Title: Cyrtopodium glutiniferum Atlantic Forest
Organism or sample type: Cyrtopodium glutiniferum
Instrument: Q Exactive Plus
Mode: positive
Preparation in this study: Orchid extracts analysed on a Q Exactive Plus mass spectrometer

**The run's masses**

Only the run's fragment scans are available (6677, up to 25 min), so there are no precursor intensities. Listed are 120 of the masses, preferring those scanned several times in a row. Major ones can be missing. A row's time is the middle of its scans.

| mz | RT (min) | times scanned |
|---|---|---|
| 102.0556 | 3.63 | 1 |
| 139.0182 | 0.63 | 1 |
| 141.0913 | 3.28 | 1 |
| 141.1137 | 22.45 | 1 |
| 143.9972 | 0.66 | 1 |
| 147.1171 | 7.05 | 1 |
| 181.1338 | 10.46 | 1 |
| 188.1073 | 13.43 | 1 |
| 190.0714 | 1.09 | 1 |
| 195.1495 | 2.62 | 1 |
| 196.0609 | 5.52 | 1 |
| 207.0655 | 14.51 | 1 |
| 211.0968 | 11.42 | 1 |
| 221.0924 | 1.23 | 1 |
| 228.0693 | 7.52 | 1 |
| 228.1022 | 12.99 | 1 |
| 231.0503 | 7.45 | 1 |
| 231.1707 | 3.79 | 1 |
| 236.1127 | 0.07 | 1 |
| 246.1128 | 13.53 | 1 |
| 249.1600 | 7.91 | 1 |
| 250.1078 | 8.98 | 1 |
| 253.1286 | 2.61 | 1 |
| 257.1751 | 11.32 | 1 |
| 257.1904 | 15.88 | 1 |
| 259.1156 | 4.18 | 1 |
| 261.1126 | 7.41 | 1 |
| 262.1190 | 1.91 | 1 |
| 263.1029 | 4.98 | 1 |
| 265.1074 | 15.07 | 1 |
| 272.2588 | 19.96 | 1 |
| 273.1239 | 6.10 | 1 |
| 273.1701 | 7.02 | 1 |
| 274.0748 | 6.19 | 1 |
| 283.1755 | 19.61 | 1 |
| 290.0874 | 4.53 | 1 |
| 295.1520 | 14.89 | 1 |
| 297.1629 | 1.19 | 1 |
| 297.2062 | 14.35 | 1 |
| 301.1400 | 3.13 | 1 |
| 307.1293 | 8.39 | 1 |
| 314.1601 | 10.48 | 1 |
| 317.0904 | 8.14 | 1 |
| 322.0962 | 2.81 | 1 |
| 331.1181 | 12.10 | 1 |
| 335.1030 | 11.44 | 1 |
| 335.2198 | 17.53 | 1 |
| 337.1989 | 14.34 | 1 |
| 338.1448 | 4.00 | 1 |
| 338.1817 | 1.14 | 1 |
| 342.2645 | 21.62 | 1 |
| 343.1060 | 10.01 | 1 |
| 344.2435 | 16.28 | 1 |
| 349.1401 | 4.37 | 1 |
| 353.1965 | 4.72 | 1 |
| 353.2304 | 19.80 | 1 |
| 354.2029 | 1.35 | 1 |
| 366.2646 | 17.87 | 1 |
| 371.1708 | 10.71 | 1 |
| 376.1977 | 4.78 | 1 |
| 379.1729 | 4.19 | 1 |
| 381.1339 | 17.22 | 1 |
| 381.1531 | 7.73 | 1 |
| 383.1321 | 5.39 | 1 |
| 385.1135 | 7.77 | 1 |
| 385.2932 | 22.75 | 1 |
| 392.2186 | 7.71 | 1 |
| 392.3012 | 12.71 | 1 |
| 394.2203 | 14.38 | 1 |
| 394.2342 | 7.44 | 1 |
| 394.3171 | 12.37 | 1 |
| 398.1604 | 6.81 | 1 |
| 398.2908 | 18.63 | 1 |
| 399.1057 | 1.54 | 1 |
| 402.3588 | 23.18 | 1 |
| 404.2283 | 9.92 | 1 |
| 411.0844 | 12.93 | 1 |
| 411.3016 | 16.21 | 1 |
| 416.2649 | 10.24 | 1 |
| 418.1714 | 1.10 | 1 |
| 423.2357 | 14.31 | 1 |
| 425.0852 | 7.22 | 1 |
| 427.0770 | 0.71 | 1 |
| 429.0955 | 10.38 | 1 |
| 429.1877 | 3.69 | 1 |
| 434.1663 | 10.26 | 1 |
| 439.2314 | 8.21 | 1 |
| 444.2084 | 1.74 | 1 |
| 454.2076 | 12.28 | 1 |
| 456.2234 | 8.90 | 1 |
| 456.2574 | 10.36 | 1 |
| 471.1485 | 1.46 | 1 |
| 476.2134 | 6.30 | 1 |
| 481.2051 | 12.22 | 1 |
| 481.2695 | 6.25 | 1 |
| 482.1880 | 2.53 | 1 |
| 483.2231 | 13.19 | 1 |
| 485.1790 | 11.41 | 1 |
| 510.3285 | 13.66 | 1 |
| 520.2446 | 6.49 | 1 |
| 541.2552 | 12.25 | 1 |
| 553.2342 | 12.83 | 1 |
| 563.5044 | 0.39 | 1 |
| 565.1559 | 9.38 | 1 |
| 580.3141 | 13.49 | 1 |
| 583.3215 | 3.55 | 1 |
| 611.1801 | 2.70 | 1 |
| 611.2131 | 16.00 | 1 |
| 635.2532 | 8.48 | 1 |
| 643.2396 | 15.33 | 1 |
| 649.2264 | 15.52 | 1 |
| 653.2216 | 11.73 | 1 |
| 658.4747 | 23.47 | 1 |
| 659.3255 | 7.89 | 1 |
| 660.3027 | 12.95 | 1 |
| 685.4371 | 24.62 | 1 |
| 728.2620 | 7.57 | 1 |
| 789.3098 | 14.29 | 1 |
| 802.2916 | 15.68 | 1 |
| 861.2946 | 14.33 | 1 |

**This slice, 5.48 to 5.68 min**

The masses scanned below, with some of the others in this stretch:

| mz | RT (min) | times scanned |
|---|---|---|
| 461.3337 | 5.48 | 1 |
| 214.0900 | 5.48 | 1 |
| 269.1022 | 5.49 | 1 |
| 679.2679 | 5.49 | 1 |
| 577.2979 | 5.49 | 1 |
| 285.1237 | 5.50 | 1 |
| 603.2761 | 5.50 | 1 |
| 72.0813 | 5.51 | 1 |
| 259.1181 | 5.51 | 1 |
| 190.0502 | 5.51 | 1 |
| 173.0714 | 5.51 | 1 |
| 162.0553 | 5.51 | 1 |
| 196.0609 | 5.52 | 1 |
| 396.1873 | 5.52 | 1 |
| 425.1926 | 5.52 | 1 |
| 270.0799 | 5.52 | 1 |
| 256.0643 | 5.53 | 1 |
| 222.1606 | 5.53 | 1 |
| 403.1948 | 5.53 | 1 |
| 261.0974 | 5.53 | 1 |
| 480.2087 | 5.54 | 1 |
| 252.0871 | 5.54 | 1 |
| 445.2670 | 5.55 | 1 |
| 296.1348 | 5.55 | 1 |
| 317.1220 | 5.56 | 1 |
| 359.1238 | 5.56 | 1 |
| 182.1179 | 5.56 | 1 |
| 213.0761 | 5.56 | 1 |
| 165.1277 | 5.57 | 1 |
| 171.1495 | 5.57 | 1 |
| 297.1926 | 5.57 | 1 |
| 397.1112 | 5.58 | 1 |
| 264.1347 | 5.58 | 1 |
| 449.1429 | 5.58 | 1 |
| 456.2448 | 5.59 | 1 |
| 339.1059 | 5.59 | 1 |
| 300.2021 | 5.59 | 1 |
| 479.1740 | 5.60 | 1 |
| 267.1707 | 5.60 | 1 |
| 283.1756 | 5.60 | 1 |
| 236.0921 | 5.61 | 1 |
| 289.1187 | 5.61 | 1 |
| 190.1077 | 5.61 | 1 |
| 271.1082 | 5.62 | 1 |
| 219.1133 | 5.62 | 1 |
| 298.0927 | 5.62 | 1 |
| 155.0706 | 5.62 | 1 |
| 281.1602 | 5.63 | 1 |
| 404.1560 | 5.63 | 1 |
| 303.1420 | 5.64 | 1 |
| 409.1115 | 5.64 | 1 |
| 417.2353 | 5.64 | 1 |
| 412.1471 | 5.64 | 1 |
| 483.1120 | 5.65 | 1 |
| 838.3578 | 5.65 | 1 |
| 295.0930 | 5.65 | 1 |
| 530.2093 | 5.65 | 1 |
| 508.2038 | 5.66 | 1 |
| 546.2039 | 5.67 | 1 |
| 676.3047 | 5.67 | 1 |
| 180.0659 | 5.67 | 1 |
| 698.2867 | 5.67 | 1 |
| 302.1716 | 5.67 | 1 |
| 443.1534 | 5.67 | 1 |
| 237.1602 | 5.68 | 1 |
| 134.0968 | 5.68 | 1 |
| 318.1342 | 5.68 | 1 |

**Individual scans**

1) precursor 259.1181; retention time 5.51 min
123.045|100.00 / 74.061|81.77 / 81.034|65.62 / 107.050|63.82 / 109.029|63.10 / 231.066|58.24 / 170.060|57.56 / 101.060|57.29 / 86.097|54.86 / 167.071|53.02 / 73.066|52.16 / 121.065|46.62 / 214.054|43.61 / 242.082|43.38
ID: Small ions: 123.045 C7H7O2+, 121.065 C8H9O+, 109.029 C6H5O2+, 101.060 C5H9O2+, 86.097 C5H12N+, 81.034 C5H5O+, 74.061 C3H8NO+, 73.066 C4H9O+. No confident formula. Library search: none.

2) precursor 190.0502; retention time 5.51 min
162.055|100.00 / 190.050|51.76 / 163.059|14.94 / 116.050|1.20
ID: [M+H]+ of C10H7NO3; best candidate, uncertain: Kynurenic acid, O=C(O)c1cc(=O)c2ccccc2[nH]1. Estimated probability 0.65.
Chance of each structure for C10H7NO3 [M+H]+: Kynurenic acid, O=C(O)c1cc(=O)c2ccccc2[nH]1 (65%); 8-hydroxy-2-quinolinecarboxylic acid, O=C(O)c1ccc2cccc(O)c2n1 (5%); other (30%)
Peak formulas, by exact mass: m/z 162.055 C9H8NO2+ (loss of CO); m/z 190.050 C10H8NO3+ precursor

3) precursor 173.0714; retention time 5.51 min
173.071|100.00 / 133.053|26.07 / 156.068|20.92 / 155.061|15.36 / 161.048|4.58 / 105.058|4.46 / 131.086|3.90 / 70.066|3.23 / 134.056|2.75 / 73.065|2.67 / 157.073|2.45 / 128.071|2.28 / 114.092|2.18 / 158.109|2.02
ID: C10H9N2O+; most likely C10H8N2O as [M+H]+. No structure assigned. Estimated probability 0.95.
Chance of each structure for C10H8N2O [M+H]+: 4-quinolylaldoxime, ON=Cc1ccnc2ccccc12 (10%); other (90%)
Peak formulas, by exact mass: m/z 105.058 C7H7N+•; m/z 133.053 C8H7NO+•; m/z 155.061 C10H7N2+ (loss of H2O); m/z 156.068 C10H8N2+•; m/z 173.071 C10H9N2O+ precursor

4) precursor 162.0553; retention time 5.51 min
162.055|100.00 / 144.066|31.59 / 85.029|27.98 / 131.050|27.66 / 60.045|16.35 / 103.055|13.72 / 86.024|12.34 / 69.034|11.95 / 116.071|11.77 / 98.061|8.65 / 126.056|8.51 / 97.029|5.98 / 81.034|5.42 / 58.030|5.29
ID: Tentative composition C9H8NO2+.

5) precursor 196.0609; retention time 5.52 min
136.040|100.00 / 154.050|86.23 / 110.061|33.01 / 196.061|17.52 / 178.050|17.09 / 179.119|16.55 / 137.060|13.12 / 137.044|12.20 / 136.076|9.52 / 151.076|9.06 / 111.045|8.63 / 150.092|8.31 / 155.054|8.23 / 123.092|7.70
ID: C9H10NO4+; most likely C9H9NO4 as [M+H]+. No structure assigned. Estimated probability 1.00.
Chance of each structure for C9H9NO4 [M+H]+: 3-Acetamido-4-hydroxybenzoic acid, CC(=O)Nc1cc(C(=O)O)ccc1O (16%); 4-acetamido-3-hydroxybenzoic acid, CC(=O)Nc1ccc(C(=O)O)cc1O (4%); other (80%)
Peak formulas, by exact mass: m/z 110.061 C6H8NO+ (loss of C3H2O3); m/z 111.045 C6H7O2+ (loss of C3H3NO2); m/z 136.040 C7H6NO2+ (loss of C2H4O2); m/z 137.060 C8H9O2+ (loss of CHNO2); m/z 154.050 C7H8NO3+ (loss of C2H2O); m/z 178.050 C9H8NO3+ (loss of H2O); m/z 196.061 C9H10NO4+ precursor

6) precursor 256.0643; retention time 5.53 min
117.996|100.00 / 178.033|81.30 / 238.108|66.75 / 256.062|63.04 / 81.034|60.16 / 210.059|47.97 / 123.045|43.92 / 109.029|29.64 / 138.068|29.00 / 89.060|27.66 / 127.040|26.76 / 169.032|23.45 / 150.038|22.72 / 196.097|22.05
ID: Precursor loses CH2O2 to 210.059. Small ions: 127.040 C6H7O3+, 123.045 C7H7O2+, 109.029 C6H5O2+, 89.060 C4H9O2+, 81.034 C5H5O+. No confident formula. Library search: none.

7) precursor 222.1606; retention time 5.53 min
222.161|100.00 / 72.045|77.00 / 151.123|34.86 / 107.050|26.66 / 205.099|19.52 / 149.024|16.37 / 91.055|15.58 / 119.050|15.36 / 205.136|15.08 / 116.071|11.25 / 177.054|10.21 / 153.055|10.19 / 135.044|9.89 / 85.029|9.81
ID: Tentative composition C12H20N3O+. Estimated probability 0.86.
Peak formulas, by exact mass: m/z 72.045 C3H6NO+; m/z 91.055 C7H7+; m/z 107.050 C7H7O+; m/z 119.050 C8H7O+; m/z 151.123 C9H15N2+ (loss of C3H5NO); m/z 222.161 C12H20N3O+ precursor

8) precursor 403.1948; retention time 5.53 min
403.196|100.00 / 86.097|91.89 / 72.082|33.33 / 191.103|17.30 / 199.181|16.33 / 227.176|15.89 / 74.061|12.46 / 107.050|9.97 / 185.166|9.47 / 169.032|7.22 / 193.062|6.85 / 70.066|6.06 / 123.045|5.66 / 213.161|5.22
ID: Small ions: 123.045 C7H7O2+, 107.050 C7H7O+, 86.097 C5H12N+, 74.061 C3H8NO+, 72.082 C4H10N+, 70.066 C4H8N+. No confident formula. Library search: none.

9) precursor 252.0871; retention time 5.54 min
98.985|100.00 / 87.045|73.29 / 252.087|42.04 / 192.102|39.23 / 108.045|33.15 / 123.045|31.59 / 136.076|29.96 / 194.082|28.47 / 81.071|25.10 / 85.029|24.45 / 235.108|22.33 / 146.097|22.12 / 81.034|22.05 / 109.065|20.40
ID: Ion formula C12H14NO5+; adduct and structure open. Estimated probability 0.97.
Peak formulas, by exact mass: m/z 81.034 C5H5O+; m/z 81.071 C6H9+; m/z 85.029 C4H5O2+; m/z 87.045 C4H7O2+; m/z 108.045 C6H6NO+; m/z 109.065 C7H9O+; m/z 123.045 C7H7O2+; m/z 136.076 C8H10NO+; m/z 146.097 C10H12N+; m/z 194.082 C10H12NO3+ (loss of C2H2O2); m/z 252.087 C12H14NO5+ precursor

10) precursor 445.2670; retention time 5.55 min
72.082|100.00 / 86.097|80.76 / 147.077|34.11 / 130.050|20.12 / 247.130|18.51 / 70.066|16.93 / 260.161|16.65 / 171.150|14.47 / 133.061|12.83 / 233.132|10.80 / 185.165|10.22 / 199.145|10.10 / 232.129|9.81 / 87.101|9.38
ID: Tentative composition C20H37N4O7+. The call may need more than this one scan. Estimated probability 0.57.
Peak formulas, by exact mass: m/z 70.066 C4H8N+; m/z 72.082 C4H10N+; m/z 86.097 C5H12N+; m/z 130.050 C5H8NO3+; m/z 133.061 C4H9N2O3+; m/z 147.077 C5H11N2O3+; m/z 171.150 C9H19N2O+; m/z 185.165 C10H21N2O+; m/z 199.145 C10H19N2O2+; m/z 247.130 C10H19N2O5+; m/z 260.161 C11H22N3O4+

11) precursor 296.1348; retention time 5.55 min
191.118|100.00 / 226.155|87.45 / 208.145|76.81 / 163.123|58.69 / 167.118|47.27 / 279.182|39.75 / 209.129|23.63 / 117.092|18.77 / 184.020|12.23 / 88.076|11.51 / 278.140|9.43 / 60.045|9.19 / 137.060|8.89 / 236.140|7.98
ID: Small ions: 167.118 C9H15N2O+, 117.092 C6H13O2+, 88.076 C4H10NO+. No confident formula. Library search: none.

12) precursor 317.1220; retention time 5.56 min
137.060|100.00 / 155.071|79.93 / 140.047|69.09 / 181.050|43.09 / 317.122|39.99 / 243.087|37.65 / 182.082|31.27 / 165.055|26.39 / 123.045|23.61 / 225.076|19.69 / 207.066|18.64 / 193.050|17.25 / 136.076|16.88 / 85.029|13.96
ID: Small ions: 155.071 C8H11O3+, 136.076 C8H10NO+, 123.045 C7H7O2+, 85.029 C4H5O2+. Candidate ion formulas, none certain: C12H22NaO8+, score 0.08. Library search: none.

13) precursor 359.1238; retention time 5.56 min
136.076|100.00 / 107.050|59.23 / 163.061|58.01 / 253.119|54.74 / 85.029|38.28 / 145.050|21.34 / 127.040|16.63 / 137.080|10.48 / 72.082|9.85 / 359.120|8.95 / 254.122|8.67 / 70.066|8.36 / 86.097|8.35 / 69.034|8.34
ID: Small ions: 136.076 C8H10NO+, 127.040 C6H7O3+, 107.050 C7H7O+, 86.097 C5H12N+, 85.029 C4H5O2+, 72.082 C4H10N+, 70.066 C4H8N+, 69.034 C4H5O+. Candidate ion formulas, none certain: C18H19N2O6+, score 0.17. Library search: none.

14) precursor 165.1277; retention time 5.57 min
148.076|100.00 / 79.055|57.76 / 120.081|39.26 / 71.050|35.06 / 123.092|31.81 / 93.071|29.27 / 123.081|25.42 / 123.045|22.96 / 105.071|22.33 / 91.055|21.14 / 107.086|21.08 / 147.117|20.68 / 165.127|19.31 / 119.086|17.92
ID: Precursor loses H2O to 147.117, C3H6 to 123.081, C2H6O to 119.086. Small ions: 147.117 C11H15+, 123.092 C7H11N2+, 123.081 C8H11O+, 120.081 C8H10N+, 119.086 C9H11+, 107.086 C8H11+, 105.071 C8H9+, 93.071 C7H9+, 91.055 C7H7+, 79.055 C6H7+, 71.050 C4H7O+. No confident formula. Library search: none.

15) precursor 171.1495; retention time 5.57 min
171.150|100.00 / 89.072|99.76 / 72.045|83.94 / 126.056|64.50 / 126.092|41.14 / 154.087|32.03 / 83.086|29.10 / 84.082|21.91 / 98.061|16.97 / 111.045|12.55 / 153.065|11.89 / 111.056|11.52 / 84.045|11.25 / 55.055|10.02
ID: C9H19N2O+; most likely C9H18N2O as [M+H]+. No structure assigned. Estimated probability 0.84.
Peak formulas, by exact mass: m/z 55.055 C4H7+; m/z 72.045 C3H6NO+ (loss of C6H13N); m/z 83.086 C6H11+ (loss of C3H8N2O); m/z 84.045 C4H6NO+ (loss of C5H13N); m/z 84.082 C5H10N+ (loss of C4H9NO); m/z 89.072 C3H9N2O+ (loss of C6H10); m/z 98.061 C5H8NO+ (loss of C4H11N); m/z 126.092 C7H12NO+ (loss of C2H7N); m/z 171.150 C9H19N2O+ precursor

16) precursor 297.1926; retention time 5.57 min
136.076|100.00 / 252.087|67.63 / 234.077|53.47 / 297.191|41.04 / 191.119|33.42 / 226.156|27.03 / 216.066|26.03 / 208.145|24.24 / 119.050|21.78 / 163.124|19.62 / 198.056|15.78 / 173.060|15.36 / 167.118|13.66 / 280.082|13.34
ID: Tentative composition C14H25N4O3+. This scan alone may not settle the call. Estimated probability 0.75.
Peak formulas, by exact mass: m/z 119.050 C8H7O+; m/z 136.076 C8H10NO+; m/z 163.124 C10H15N2+; m/z 167.118 C9H15N2O+; m/z 191.119 C11H15N2O+; m/z 208.145 C11H18N3O+ (loss of C3H7NO2); m/z 226.156 C11H20N3O2+ (loss of C3H5NO); m/z 297.191 C14H25N4O3+ precursor

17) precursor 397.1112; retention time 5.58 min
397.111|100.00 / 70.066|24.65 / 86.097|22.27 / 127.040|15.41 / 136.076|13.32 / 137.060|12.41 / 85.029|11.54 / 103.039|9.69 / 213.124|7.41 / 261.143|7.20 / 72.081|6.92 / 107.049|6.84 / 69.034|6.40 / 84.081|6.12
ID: Small ions: 136.076 C8H10NO+, 127.040 C6H7O3+, 107.049 C7H7O+, 103.039 C4H7O3+, 86.097 C5H12N+, 85.029 C4H5O2+, 84.081 C5H10N+, 72.081 C4H10N+, 70.066 C4H8N+, 69.034 C4H5O+. No confident formula. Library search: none.

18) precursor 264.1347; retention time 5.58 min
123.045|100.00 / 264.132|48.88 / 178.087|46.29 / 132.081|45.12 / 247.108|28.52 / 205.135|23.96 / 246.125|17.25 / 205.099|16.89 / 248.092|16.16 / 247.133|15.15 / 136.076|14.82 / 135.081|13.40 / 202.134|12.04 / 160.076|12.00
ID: Tentative composition C13H18N3O3+. Estimated probability 0.65.
Peak formulas, by exact mass: m/z 123.045 C7H7O2+; m/z 132.081 C9H10N+; m/z 135.081 C9H11O+; m/z 136.076 C8H10NO+; m/z 160.076 C10H10NO+; m/z 178.087 C10H12NO2+ (loss of C3H6N2O); m/z 202.134 C12H16N3+ (loss of CH2O3); m/z 205.099 C11H13N2O2+ (loss of C2H5NO); m/z 205.135 C12H17N2O+ (loss of CHNO2); m/z 246.125 C13H16N3O2+ (loss of H2O); m/z 247.133 C13H17N3O2+•

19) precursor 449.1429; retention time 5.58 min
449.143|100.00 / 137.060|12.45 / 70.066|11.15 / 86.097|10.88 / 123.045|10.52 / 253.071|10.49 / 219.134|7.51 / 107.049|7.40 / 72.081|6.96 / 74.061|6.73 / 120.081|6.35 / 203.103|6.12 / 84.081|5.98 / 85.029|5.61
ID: Small ions: 123.045 C7H7O2+, 120.081 C8H10N+, 107.049 C7H7O+, 86.097 C5H12N+, 85.029 C4H5O2+, 84.081 C5H10N+, 74.061 C3H8NO+, 72.081 C4H10N+. No confident formula. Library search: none.

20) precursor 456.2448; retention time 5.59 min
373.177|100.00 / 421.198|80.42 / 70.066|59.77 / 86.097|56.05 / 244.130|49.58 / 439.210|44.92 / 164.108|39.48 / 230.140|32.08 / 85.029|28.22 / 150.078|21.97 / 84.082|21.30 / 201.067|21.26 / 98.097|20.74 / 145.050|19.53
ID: Small ions: 164.108 C10H14NO+, 150.078 C6H8N5+, 145.050 C6H9O4+, 98.097 C6H12N+, 86.097 C5H12N+, 85.029 C4H5O2+, 84.082 C5H10N+, 70.066 C4H8N+. No confident formula. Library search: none.

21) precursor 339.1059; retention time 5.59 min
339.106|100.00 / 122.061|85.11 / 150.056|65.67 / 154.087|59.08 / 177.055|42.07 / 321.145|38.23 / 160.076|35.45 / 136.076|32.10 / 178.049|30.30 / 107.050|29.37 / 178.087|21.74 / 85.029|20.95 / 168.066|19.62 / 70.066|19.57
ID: Small ions: 160.076 C10H10NO+, 154.087 C8H12NO2+, 136.076 C8H10NO+, 122.061 C7H8NO+, 107.050 C7H7O+, 85.029 C4H5O2+, 70.066 C4H8N+. No confident formula. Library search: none.

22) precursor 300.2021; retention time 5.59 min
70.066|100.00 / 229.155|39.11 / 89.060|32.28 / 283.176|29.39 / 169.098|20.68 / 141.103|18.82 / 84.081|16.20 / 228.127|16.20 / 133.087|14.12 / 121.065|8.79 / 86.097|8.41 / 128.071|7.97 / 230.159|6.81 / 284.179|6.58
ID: Tentative composition C12H30NO7+. Another ion of the same compound would help confirm this. Estimated probability 0.82.
Peak formulas, by exact mass: m/z 89.060 C4H9O2+; m/z 121.065 C8H9O+; m/z 133.087 C6H13O3+; m/z 283.176 C12H27O7+ (loss of NH3)

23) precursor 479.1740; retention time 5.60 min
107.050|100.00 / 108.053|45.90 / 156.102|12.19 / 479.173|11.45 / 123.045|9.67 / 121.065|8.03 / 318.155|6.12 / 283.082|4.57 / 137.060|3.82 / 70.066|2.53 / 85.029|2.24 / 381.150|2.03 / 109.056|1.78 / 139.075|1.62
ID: C18H32NaO13+; most likely C18H32O13 as [M+Na]+. No structure assigned. Another ion of the same compound would help confirm this. Estimated probability 0.74.
Peak formulas, by exact mass: m/z 107.050 C7H7O+; m/z 121.065 C8H9O+; m/z 123.045 C7H7O2+; m/z 479.173 C18H32NaO13+ precursor

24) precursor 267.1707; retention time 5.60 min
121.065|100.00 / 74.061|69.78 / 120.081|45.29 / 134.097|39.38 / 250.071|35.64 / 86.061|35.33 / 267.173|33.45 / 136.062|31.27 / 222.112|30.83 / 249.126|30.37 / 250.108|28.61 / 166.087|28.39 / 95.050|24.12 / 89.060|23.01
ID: Tentative composition C14H23N2O3+. Estimated probability 0.79.
Peak formulas, by exact mass: m/z 74.061 C3H8NO+; m/z 86.061 C4H8NO+; m/z 95.050 C6H7O+; m/z 120.081 C8H10N+; m/z 121.065 C8H9O+; m/z 134.097 C9H12N+; m/z 166.087 C9H12NO2+; m/z 267.173 C14H23N2O3+ precursor

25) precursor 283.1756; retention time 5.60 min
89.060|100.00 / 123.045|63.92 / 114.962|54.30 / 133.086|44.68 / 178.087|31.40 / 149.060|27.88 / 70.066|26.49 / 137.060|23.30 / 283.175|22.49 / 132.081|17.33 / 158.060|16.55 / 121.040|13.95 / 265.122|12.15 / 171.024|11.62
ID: Small ions: 133.086 C6H13O3+, 132.081 C9H10N+, 89.060 C4H9O2+, 70.066 C4H8N+. No confident formula. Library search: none.

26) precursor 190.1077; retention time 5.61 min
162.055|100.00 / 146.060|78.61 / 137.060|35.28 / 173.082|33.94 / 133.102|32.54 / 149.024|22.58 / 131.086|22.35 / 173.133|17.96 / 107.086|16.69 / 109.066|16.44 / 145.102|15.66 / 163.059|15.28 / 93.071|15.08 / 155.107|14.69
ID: C8H16NO4+; most likely C8H12O4 as [M+NH4]+. No structure assigned. Some main peaks are unassigned, so the spectrum may be mixed.

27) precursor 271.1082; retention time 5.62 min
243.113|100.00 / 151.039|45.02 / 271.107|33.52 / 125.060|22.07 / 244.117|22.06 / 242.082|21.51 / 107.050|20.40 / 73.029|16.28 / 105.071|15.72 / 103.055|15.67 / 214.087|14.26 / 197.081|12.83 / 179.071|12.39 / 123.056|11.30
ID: Tentative composition C15H15N2O3+. Estimated probability 0.77.
Peak formulas, by exact mass: m/z 73.029 C3H5O2+; m/z 103.055 C8H7+; m/z 105.071 C8H9+; m/z 107.050 C7H7O+; m/z 123.056 C6H7N2O+; m/z 125.060 C7H9O2+; m/z 151.039 C8H7O3+; m/z 179.071 C10H11O3+ (loss of C5H4N2); m/z 214.087 C13H12NO2+ (loss of C2H3NO); m/z 242.082 C14H12NO3+ (loss of CH3N); m/z 243.113 C14H15N2O2+ (loss of CO); m/z 271.107 C15H15N2O3+ precursor

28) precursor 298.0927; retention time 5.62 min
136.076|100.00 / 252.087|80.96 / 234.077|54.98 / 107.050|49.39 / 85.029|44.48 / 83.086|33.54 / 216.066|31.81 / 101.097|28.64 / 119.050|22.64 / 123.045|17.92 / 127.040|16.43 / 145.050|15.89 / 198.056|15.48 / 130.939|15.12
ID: [M+H]+ of C13H15NO7; a weak lead is O=C(O)CC(O)C(=O)NC(Cc1ccc(O)cc1)C(=O)O or something close to it. Estimated probability 0.51.
Chance of each structure for C13H15NO7 [M+H]+: O=C(O)CC(O)C(=O)NC(Cc1ccc(O)cc1)C(=O)O (28%); O=C(CC(O)C(=O)O)NC(Cc1ccc(O)cc1)C(=O)O (in silico) (4%); other (68%)
Peak formulas, by exact mass: m/z 83.086 C6H11+; m/z 85.029 C4H5O2+; m/z 107.050 C7H7O+; m/z 119.050 C8H7O+; m/z 123.045 C7H7O2+; m/z 127.040 C6H7O3+; m/z 136.076 C8H10NO+; m/z 145.050 C6H9O4+; m/z 198.056 C12H8NO2+; m/z 216.066 C12H10NO3+; m/z 234.077 C12H12NO4+ (loss of CH2O2 + H2O); m/z 252.087 C12H14NO5+ (loss of CH2O2)

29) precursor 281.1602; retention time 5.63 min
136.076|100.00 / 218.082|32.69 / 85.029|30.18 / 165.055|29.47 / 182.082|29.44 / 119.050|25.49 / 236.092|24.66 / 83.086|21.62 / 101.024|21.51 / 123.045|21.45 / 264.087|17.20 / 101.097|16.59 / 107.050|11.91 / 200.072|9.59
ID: Precursor loses C6H12O6 to 101.097. Small ions: 136.076 C8H10NO+, 101.097 C6H13O+, 83.086 C6H11+. No confident formula. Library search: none.

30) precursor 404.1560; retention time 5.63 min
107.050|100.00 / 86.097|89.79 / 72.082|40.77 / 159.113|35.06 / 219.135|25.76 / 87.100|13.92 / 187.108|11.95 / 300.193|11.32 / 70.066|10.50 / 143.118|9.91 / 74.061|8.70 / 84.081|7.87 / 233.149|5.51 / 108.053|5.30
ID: Tentative composition C17H26NO10+. Another ion of the same compound would help confirm this. Estimated probability 0.80.
Peak formulas, by exact mass: m/z 70.066 C4H8N+; m/z 72.082 C4H10N+; m/z 74.061 C3H8NO+; m/z 84.081 C5H10N+; m/z 86.097 C5H12N+; m/z 107.050 C7H7O+

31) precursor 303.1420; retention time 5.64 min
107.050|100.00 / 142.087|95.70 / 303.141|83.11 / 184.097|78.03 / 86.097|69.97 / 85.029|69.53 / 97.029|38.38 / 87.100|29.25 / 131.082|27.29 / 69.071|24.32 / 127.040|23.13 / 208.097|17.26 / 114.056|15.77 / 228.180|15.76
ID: Small ions: 142.087 C7H12NO2+, 131.082 C5H11N2O2+, 114.056 C5H8NO2+, 107.050 C7H7O+, 97.029 C5H5O2+, 86.097 C5H12N+, 85.029 C4H5O2+, 69.071 C5H9+. Candidate ion formulas, none certain: C10H19N6O5+, score 0.15. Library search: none.

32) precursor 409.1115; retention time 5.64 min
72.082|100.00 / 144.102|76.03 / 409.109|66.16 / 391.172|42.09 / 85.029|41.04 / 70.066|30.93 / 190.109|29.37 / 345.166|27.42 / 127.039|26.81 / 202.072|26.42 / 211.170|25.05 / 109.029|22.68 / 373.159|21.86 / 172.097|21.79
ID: Small ions: 144.102 C7H14NO2+, 127.039 C6H7O3+, 109.029 C6H5O2+, 85.029 C4H5O2+, 72.082 C4H10N+, 70.066 C4H8N+. No confident formula. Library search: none.

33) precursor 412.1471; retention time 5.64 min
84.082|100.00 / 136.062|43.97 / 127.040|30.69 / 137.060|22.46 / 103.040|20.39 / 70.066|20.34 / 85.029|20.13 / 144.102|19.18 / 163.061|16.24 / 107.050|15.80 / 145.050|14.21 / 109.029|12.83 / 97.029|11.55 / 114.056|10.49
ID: Small ions: 163.061 C6H11O5+, 145.050 C6H9O4+, 136.062 C5H6N5+, 127.040 C6H7O3+, 114.056 C5H8NO2+, 109.029 C6H5O2+, 107.050 C7H7O+, 103.040 C4H7O3+, 97.029 C5H5O2+, 85.029 C4H5O2+, 84.082 C5H10N+, 70.066 C4H8N+. Candidate ion formulas, none certain: C16H22N5O8+, score 0.29. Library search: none.

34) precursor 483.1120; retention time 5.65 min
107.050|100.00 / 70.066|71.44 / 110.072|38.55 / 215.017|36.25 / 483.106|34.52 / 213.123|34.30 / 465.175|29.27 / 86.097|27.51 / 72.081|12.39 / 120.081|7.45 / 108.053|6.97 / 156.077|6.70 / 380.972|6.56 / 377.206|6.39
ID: Small ions: 120.081 C8H10N+, 110.072 C5H8N3+, 107.050 C7H7O+, 86.097 C5H12N+, 72.081 C4H10N+, 70.066 C4H8N+. No confident formula. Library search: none.

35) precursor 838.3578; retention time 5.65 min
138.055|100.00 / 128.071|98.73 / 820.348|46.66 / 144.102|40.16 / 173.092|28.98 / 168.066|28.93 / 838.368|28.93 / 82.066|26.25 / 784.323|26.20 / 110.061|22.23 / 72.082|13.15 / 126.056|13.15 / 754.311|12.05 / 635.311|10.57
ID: Precursor loses H2O to 820.348. Small ions: 168.066 C8H10NO3+, 138.055 C7H8NO2+, 128.071 C6H10NO2+, 126.056 C6H8NO2+, 110.061 C6H8NO+, 82.066 C5H8N+, 72.082 C4H10N+. No confident formula. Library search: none.

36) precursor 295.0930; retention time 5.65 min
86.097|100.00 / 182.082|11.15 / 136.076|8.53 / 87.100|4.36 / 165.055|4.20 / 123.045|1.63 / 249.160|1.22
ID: Tentative composition C13H15N2O6+. This scan alone may not settle the call.

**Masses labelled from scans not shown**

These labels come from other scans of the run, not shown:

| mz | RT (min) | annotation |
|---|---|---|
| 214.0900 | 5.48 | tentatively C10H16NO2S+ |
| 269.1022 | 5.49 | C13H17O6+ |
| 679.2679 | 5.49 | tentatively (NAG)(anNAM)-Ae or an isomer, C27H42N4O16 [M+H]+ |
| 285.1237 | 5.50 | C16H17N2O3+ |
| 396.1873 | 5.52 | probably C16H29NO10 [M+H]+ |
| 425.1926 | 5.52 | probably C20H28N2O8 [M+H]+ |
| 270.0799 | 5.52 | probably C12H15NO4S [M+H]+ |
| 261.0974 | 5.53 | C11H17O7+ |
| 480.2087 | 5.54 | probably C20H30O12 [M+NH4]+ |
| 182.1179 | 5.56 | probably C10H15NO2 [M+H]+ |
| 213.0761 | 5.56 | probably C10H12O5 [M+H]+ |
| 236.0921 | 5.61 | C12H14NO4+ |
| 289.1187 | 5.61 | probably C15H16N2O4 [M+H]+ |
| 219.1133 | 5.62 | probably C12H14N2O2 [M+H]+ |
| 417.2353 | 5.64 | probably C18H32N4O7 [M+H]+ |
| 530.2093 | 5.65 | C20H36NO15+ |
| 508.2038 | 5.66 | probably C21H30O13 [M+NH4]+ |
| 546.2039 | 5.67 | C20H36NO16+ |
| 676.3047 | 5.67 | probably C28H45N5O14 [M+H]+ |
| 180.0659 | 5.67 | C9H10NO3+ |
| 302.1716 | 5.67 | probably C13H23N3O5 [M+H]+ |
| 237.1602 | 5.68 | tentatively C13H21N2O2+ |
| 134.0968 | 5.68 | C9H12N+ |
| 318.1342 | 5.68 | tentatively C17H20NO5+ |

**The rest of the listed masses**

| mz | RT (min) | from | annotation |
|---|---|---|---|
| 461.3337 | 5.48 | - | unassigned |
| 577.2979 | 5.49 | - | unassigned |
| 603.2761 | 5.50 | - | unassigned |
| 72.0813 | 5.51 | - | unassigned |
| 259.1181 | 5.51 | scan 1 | unassigned |
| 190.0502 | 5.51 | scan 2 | tentatively Kynurenic acid, C10H7NO3 [M+H]+ |
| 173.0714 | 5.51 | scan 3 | probably C10H8N2O [M+H]+ |
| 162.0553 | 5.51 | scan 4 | tentatively C9H8NO2+ |
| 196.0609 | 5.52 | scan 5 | probably C9H9NO4 [M+H]+ |
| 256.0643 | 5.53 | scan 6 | unassigned |
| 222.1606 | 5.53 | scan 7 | tentatively C12H20N3O+ |
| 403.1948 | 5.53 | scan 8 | unassigned |
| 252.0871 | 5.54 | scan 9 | C12H14NO5+ |
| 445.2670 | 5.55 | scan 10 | tentatively C20H37N4O7+ |
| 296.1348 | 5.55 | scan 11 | unassigned |
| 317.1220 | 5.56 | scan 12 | unassigned |
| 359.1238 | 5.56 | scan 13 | unassigned |
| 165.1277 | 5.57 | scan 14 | unassigned |
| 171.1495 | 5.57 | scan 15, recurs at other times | probably C9H18N2O [M+H]+ (perhaps background, or a peak's tail) |
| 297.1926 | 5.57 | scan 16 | tentatively C14H25N4O3+ |
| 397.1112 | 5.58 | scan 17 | unassigned |
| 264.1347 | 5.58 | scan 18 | tentatively C13H18N3O3+ |
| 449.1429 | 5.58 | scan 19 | unassigned |
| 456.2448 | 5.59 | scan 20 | unassigned |
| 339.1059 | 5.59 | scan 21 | unassigned |
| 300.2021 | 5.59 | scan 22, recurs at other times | tentatively C12H30NO7+ (perhaps background, or a peak's tail) |
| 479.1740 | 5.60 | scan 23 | probably C18H32O13 [M+Na]+ |
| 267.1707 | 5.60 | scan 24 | tentatively C14H23N2O3+ |
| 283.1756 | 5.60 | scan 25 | unassigned |
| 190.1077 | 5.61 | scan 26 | probably C8H12O4 [M+NH4]+ (the spectrum may be mixed) |
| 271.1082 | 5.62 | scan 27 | tentatively C15H15N2O3+ |
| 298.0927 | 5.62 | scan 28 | tentatively O=C(O)CC(O)C(=O)NC(Cc1ccc(O)cc1)C(=O)O or an isomer, C13H15NO7 [M+H]+ |
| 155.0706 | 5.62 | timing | probably [M+H-H2O]+ of the molecule that gives 190.1077 (C8H12O4) |
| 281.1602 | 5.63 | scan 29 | unassigned |
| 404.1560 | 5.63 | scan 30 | tentatively C17H26NO10+ |
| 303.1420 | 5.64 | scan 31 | unassigned |
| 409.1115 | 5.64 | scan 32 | unassigned |
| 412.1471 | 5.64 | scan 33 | unassigned |
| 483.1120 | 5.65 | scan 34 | unassigned |
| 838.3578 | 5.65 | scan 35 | unassigned |
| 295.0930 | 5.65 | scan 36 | tentatively C13H15N2O6+ |
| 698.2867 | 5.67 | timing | probably [M+Na]+ of the molecule that gives 676.3047 (C28H45N5O14) |
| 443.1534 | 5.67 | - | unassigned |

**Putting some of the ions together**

- At 5.61 min, 2 masses probably come from one molecule, C8H12O4: 190.1077 [M+NH4]+ and 155.0706 [M+H-H2O]+.
- At 5.67 min, 2 masses probably come from one molecule, C28H45N5O14: 676.3047 [M+H]+ and 698.2867 [M+Na]+.